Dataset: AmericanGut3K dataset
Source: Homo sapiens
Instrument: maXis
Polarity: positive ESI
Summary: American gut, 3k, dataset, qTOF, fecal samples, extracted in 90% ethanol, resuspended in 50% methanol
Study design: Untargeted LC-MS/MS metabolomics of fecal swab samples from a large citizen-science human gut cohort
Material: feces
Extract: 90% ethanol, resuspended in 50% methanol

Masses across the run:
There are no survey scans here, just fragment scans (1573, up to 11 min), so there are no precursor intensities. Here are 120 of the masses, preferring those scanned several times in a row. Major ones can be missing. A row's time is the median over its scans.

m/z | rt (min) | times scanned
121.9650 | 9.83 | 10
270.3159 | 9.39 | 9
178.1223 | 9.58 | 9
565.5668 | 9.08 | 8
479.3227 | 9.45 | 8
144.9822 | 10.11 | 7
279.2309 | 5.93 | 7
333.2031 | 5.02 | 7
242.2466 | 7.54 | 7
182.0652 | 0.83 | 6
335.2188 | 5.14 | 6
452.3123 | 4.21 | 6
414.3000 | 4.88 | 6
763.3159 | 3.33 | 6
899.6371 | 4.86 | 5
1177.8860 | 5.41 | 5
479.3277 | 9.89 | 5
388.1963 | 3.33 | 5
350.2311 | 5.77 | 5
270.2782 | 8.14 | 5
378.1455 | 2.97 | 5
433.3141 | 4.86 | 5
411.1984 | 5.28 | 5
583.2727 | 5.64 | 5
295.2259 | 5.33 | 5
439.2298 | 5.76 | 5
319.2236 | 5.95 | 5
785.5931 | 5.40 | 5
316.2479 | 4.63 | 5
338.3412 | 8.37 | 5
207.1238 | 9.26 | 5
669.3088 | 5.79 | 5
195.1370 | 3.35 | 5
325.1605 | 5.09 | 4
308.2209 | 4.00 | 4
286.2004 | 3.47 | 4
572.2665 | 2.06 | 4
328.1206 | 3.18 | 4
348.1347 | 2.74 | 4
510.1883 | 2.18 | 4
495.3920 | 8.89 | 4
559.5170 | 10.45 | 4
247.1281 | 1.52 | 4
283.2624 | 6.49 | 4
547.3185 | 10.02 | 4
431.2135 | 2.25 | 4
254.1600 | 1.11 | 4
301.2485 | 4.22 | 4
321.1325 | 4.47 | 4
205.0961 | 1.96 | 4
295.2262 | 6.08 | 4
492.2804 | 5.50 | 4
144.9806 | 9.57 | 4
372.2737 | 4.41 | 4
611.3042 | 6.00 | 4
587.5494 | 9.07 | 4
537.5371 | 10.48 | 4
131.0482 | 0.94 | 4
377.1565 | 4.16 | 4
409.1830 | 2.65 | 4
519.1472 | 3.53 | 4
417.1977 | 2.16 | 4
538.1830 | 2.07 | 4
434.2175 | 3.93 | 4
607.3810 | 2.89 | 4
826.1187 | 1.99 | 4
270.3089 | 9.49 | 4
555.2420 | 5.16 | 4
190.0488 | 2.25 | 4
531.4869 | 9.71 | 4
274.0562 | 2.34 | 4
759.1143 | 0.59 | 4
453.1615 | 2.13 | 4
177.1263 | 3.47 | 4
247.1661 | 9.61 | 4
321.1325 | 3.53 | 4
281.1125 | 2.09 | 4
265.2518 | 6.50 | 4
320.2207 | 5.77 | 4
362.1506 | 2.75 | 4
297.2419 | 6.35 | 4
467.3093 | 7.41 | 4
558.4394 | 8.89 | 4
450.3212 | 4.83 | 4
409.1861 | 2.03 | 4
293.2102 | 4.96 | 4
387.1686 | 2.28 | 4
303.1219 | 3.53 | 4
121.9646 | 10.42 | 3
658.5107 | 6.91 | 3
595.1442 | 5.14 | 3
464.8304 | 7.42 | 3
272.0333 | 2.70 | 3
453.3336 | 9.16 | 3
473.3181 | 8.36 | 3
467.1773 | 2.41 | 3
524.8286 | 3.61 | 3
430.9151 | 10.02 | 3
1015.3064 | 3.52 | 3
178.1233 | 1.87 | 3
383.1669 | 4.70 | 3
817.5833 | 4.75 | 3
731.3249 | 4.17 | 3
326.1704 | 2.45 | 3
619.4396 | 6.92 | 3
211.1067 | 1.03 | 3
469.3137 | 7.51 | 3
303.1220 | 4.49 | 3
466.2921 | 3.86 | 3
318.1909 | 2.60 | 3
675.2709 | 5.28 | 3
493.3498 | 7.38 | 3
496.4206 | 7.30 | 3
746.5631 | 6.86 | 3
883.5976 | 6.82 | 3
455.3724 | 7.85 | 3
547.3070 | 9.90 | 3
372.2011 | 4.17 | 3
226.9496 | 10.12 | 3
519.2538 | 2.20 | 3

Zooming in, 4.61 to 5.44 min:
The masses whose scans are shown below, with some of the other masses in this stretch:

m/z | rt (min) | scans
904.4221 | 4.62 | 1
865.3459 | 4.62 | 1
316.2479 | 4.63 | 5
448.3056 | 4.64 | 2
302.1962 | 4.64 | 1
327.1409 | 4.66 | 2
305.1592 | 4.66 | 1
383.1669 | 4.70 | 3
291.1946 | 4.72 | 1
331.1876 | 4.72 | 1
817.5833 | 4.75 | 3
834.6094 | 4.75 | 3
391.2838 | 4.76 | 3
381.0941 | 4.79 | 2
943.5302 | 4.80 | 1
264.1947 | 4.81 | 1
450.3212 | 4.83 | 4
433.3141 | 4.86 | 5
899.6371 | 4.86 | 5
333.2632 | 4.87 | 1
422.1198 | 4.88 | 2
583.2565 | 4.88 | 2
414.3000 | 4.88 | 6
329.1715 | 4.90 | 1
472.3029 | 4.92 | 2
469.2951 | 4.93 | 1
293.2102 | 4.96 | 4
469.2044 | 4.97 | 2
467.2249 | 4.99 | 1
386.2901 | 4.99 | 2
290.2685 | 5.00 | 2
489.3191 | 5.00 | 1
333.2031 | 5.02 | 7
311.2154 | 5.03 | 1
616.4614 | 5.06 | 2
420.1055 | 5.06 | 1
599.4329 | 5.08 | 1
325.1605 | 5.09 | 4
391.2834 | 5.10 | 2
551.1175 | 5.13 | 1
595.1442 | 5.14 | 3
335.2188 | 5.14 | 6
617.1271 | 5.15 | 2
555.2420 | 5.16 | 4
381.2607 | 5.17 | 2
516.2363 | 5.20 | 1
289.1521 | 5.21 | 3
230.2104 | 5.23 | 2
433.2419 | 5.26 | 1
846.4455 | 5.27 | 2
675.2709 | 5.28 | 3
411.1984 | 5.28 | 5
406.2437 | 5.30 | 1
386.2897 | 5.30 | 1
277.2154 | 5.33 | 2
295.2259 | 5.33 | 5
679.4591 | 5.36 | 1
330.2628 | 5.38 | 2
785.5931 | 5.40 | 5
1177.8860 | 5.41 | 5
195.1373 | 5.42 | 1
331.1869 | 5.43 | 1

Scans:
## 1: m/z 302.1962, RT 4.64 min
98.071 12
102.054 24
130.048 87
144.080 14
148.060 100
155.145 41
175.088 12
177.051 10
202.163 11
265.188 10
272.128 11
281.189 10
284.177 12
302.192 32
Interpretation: [M+H]+ of C15H27NO5; a weak lead is Glu-C10:0, CCCCCCCCCC(=O)NC(CCC(=O)O)C(=O)O or something close to it. Class: Carboxylic acids and derivatives.
Ranked candidates for C15H27NO5 [M+H]+:
Glu-C10:0, CCCCCCCCCC(=O)NC(CCC(=O)O)C(=O)O: 45%
none of these: 55%
Peak formulas, by exact mass:
102.054 C4H8NO2+
130.048 C5H8NO3+ loss of C10H20O2
144.080 C10H10N+
148.060 C5H10NO4+ loss of C10H18O

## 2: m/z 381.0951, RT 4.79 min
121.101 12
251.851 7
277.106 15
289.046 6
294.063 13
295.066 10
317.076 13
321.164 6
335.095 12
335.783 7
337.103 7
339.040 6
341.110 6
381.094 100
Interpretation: Losses from the precursor: CO2 to 337.103. Fragments with one fitting formula: 121.101 C9H13+.

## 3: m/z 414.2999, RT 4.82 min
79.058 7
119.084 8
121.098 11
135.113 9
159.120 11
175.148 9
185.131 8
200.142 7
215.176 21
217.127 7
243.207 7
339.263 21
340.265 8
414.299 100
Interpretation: Best ion formula, uncertain: C26H40NO3+. May be an in-source fragment.

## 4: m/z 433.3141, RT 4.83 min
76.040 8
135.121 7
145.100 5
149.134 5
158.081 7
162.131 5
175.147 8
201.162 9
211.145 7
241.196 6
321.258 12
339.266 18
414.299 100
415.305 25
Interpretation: Best ion formula, uncertain: C23H45O7+. May be an in-source fragment.

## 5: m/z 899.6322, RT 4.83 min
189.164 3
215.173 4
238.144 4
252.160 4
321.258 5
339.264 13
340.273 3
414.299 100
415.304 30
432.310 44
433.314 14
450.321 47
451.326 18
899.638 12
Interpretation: Ion formula C52H87N2O10+; adduct and structure open. Class: Steroids and steroid derivatives.
Peak formulas, by exact mass:
414.299 C26H40NO3+
432.310 C26H42NO4+
450.321 C26H44NO5+
899.638 C52H87N2O10+ (precursor)

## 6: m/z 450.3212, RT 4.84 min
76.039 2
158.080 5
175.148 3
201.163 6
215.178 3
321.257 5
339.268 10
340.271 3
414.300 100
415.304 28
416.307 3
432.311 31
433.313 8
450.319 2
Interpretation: Level 2: Glycoursodeoxycholic acid | C26H43NO5 | [M+H]+ | CC(CCC(=O)NCC(=O)O)C1CCC2C3C(O)CC4CC(O)CCC4(C)C3CCC12C Regioisomers cannot be ruled out by MS2. Belongs to Steroids and steroid derivatives.
Peak formulas, by exact mass:
158.080 C7H12NO3+ from *C(C)CCC(=O)NCC(=O)O
175.148 C13H19+
201.163 C15H21+
215.178 C16H23+
321.257 C24H33+
339.268 C24H35O+
414.300 C26H40NO3+ loss of 2 H2O
450.319 C26H44NO5+ (precursor)

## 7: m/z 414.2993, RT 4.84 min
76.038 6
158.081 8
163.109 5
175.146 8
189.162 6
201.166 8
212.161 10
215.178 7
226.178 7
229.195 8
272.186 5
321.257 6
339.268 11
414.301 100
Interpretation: Ion formula C26H40NO3+; adduct and structure open. May be an in-source fragment.

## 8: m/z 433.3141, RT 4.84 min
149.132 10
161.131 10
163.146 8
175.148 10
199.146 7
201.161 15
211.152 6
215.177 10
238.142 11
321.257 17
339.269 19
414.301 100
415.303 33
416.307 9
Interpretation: Best ion formula, uncertain: C23H45O7+. May be an in-source fragment.

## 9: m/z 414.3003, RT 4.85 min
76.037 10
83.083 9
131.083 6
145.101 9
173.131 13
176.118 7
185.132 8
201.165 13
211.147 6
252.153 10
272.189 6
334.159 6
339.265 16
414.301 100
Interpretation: Fragments with one fitting formula: 173.131 C13H17+, 145.101 C11H13+.

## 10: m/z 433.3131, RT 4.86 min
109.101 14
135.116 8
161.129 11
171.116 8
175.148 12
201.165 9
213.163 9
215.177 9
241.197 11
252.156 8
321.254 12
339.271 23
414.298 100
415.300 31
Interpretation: Best ion formula, uncertain: C23H45O7+. May be an in-source fragment.

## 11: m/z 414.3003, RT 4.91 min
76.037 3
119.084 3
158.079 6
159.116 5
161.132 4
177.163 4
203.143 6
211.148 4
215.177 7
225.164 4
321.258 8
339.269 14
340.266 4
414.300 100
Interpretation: Ion formula C26H40NO3+; adduct and structure open. May be an in-source fragment.

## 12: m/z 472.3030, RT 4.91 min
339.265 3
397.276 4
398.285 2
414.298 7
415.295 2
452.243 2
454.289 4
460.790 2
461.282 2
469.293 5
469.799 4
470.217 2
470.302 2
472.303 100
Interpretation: [M+Na]+ of C26H43NO5; a weak lead is glycodeoxycholic acid, CC(CCC(=O)NCC(=O)O)C1CCC2C3CCC4CC(O)CCC4(C)C3CC(O)C12C or something close to it.

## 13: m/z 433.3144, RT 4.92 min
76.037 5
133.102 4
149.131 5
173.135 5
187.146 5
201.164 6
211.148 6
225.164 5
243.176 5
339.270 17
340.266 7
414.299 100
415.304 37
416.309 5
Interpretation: Ion formula C23H45O7+; adduct and structure open. May be an in-source fragment.

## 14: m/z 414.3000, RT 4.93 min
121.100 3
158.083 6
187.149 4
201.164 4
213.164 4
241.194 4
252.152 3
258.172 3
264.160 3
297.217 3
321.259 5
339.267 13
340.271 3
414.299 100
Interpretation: Ion formula C26H40NO3+; adduct and structure open. May be an in-source fragment.

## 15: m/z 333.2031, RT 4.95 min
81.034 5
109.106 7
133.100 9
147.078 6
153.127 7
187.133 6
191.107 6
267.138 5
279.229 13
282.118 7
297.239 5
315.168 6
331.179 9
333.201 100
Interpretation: Fragments with one fitting formula: 153.127 C10H17O+, 133.100 C10H13+, 81.034 C5H5O+.

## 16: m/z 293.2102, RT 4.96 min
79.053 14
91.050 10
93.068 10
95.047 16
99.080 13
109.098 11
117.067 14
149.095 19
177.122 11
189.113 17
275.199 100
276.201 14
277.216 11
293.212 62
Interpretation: Formula candidates: C18H29O3+, score 0.84. The first would be C18H28O3 as [M+H]+. Under C18H29O3+: fragments: 275.199 C18H27O2+, 149.095 C10H13O+, 99.080 C6H11O+. Losses from the precursor: H2O to 275.199.

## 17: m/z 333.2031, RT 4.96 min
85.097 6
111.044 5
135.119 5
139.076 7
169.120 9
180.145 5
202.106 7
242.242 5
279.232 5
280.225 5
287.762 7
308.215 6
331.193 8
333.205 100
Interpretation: Best ion formula, uncertain: C20H29O4+. This scan alone may not settle the call.

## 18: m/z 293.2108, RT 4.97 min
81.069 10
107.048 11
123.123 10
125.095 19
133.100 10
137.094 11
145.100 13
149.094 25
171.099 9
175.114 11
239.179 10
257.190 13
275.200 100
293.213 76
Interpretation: Formula candidates: C18H29O3+, score 0.92. Under C18H29O3+: peaks explained: 275.200 C18H27O2+, 239.179 C18H23+, 145.100 C11H13+, 137.094 C9H13O+, 133.100 C10H13+, 125.095 C8H13O+, 107.048 C7H7O+, 81.069 C6H9+. Losses from the precursor: H2O to 275.200, 2 H2O to 257.190, 3 H2O to 239.179.

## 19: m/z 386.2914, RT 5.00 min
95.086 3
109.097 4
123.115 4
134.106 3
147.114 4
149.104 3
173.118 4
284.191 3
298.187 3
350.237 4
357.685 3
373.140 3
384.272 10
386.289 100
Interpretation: Best ion formula, uncertain: C21H40NO5+. This scan alone may not settle the call.

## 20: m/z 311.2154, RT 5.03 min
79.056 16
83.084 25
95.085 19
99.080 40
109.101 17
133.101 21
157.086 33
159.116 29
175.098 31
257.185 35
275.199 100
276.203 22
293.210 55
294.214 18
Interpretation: Fragments with one fitting formula: 133.101 C10H13+, 109.101 C8H13+, 95.085 C7H11+.

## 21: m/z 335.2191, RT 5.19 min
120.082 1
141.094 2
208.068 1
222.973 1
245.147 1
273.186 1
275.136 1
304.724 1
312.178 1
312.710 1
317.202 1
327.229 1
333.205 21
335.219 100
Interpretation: Best ion formula, uncertain: C20H31O4+. This scan alone may not settle the call.

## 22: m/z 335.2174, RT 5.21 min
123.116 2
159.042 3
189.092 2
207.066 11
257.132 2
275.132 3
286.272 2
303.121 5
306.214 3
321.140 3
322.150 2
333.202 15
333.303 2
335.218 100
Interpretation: Best ion formula, uncertain: C18H32NaO4+. This scan alone may not settle the call.

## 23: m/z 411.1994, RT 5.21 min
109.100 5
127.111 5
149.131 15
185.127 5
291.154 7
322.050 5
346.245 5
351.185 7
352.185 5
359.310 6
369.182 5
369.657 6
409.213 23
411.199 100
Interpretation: Best ion formula, uncertain: C19H32NaO8+. This scan alone may not settle the call.

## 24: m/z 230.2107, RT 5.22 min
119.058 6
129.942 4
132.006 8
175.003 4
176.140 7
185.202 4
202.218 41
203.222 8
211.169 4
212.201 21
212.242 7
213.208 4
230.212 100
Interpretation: Ion formula C13H28NO2+; adduct and structure open. This scan alone may not settle the call.

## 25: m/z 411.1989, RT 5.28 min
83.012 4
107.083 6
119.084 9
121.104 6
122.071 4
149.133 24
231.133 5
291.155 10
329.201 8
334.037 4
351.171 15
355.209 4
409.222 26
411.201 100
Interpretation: Fragments with one fitting formula: 149.133 C11H17+, 83.012 C4H3O2+.

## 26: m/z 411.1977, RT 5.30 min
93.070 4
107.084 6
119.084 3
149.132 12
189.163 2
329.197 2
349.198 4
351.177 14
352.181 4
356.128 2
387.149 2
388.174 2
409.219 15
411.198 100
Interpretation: Best ion formula, uncertain: C19H32NaO8+. This scan alone may not settle the call.
Peak formulas, by exact mass:
93.070 C7H9+
107.084 C8H11+
149.132 C11H17+
189.163 C14H21+
349.198 C18H30NaO5+ loss of CH2O3
351.177 C17H28NaO6+ loss of C2H4O2
411.198 C19H32NaO8+ (precursor)

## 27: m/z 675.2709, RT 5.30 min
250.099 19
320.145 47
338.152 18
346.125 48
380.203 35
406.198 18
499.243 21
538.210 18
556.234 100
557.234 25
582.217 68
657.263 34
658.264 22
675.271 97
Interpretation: Formula candidates: C33H43N2O13+, score 0.19.

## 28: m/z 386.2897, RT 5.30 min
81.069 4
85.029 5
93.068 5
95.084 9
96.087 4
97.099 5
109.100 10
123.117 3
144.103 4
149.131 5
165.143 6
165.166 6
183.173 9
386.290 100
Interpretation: Best ion formula, uncertain: C21H40NO5+.

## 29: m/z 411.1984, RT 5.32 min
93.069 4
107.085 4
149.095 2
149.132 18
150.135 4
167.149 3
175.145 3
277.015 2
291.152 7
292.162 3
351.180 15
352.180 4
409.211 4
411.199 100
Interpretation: Best ion formula, uncertain: C19H32NaO8+.
Peak formulas, by exact mass:
93.069 C7H9+
107.085 C8H11+
149.095 C10H13O+
149.132 C11H17+
351.180 C19H27O6+
411.199 C19H32NaO8+ (precursor)

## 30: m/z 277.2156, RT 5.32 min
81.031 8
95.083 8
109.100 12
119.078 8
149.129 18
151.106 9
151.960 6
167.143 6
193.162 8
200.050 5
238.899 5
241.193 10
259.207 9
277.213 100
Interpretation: C18H29O2+; most likely C18H28O2 as [M+H]+. No structure assigned.

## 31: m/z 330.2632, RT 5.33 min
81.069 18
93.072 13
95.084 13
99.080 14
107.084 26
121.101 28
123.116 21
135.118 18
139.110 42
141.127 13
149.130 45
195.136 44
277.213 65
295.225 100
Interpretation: Best ion formula, uncertain: C18H36NO4+. This scan alone may not settle the call.
Peak formulas, by exact mass:
81.069 C6H9+
99.080 C6H11O+
121.101 C9H13+
123.116 C9H15+
141.127 C9H17O+ loss of C9H19NO3
277.213 C18H29O2+ loss of 2 H2O + NH3
295.225 C18H31O3+ loss of H2O + NH3

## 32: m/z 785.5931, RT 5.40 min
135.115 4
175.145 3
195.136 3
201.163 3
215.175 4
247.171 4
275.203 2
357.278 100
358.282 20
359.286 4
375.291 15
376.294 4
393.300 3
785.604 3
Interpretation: Ion formula C48H81O8+; adduct and structure open. This scan alone may not settle the call.
Peak formulas, by exact mass:
357.278 C24H37O2+

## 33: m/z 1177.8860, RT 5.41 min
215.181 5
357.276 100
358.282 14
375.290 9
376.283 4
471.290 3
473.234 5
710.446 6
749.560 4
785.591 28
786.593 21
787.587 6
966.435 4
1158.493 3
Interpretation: Best ion formula, uncertain: C71H122N2O9P+.
Peak formulas, by exact mass:
357.276 C24H37O2+

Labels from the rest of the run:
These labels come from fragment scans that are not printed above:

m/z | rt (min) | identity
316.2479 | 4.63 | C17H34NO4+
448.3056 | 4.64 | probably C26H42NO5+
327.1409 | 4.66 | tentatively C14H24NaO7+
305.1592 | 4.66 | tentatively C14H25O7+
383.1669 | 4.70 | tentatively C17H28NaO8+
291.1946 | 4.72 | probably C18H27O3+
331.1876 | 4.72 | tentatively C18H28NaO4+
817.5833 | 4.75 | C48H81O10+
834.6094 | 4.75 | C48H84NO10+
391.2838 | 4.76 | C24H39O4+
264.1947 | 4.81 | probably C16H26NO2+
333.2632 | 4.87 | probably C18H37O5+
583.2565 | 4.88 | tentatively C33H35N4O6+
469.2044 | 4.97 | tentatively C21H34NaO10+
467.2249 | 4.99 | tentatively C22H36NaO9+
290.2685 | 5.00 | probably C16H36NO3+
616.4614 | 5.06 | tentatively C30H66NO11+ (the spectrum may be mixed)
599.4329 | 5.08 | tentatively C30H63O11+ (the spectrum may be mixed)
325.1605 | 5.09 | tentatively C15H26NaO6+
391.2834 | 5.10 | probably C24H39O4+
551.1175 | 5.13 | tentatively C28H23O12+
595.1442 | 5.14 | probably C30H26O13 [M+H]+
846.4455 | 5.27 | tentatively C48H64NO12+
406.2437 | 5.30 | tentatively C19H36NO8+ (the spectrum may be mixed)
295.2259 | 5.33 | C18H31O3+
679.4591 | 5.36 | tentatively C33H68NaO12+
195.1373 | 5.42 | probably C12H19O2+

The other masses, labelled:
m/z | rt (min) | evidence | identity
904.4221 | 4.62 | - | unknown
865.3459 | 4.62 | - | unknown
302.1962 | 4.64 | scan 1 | tentatively Glu-C10:0 or an isomer, C15H27NO5 [M+H]+
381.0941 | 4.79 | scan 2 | unknown
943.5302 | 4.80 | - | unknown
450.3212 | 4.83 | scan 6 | putatively Glycoursodeoxycholic acid, C26H43NO5 [M+H]+
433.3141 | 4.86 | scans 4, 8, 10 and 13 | tentatively C23H45O7+
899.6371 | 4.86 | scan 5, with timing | probably [2M+H]+ of the molecule that gives 450.3212 (putatively Glycoursodeoxycholic acid)
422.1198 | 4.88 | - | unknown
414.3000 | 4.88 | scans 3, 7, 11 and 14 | tentatively C26H40NO3+
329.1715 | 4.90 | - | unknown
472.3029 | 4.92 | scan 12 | tentatively glycodeoxycholic acid or an isomer, C26H43NO5 [M+Na]+
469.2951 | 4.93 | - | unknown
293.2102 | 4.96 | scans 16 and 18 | unknown
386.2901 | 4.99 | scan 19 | tentatively C21H40NO5+
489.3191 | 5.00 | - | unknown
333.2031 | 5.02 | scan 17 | tentatively C20H29O4+
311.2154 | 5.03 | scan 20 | unknown
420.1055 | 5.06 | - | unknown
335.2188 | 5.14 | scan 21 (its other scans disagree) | tentatively C20H31O4+
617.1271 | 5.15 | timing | probably [M+Na]+ of the molecule that gives 595.1442 (C30H26O13)
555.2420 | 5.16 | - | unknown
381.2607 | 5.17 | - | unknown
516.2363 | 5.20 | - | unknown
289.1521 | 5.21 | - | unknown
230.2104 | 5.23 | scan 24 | probably C13H28NO2+
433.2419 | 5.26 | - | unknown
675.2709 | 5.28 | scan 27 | unknown
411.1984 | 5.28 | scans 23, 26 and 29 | tentatively C19H32NaO8+
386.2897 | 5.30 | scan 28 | tentatively C21H40NO5+
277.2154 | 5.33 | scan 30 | probably C18H28O2 [M+H]+
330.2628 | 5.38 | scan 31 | tentatively C18H36NO4+
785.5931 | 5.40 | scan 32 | probably C48H81O8+
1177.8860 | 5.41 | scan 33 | tentatively C71H122N2O9P+
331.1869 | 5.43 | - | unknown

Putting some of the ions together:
- At 4.83 min, 2 masses probably come from one molecule, putatively Glycoursodeoxycholic acid (C26H43NO5): 450.3212 [M+H]+ and 899.6371 [2M+H]+.
- At 5.14 min, 2 masses probably come from one molecule, C30H26O13: 595.1442 [M+H]+ and 617.1271 [M+Na]+.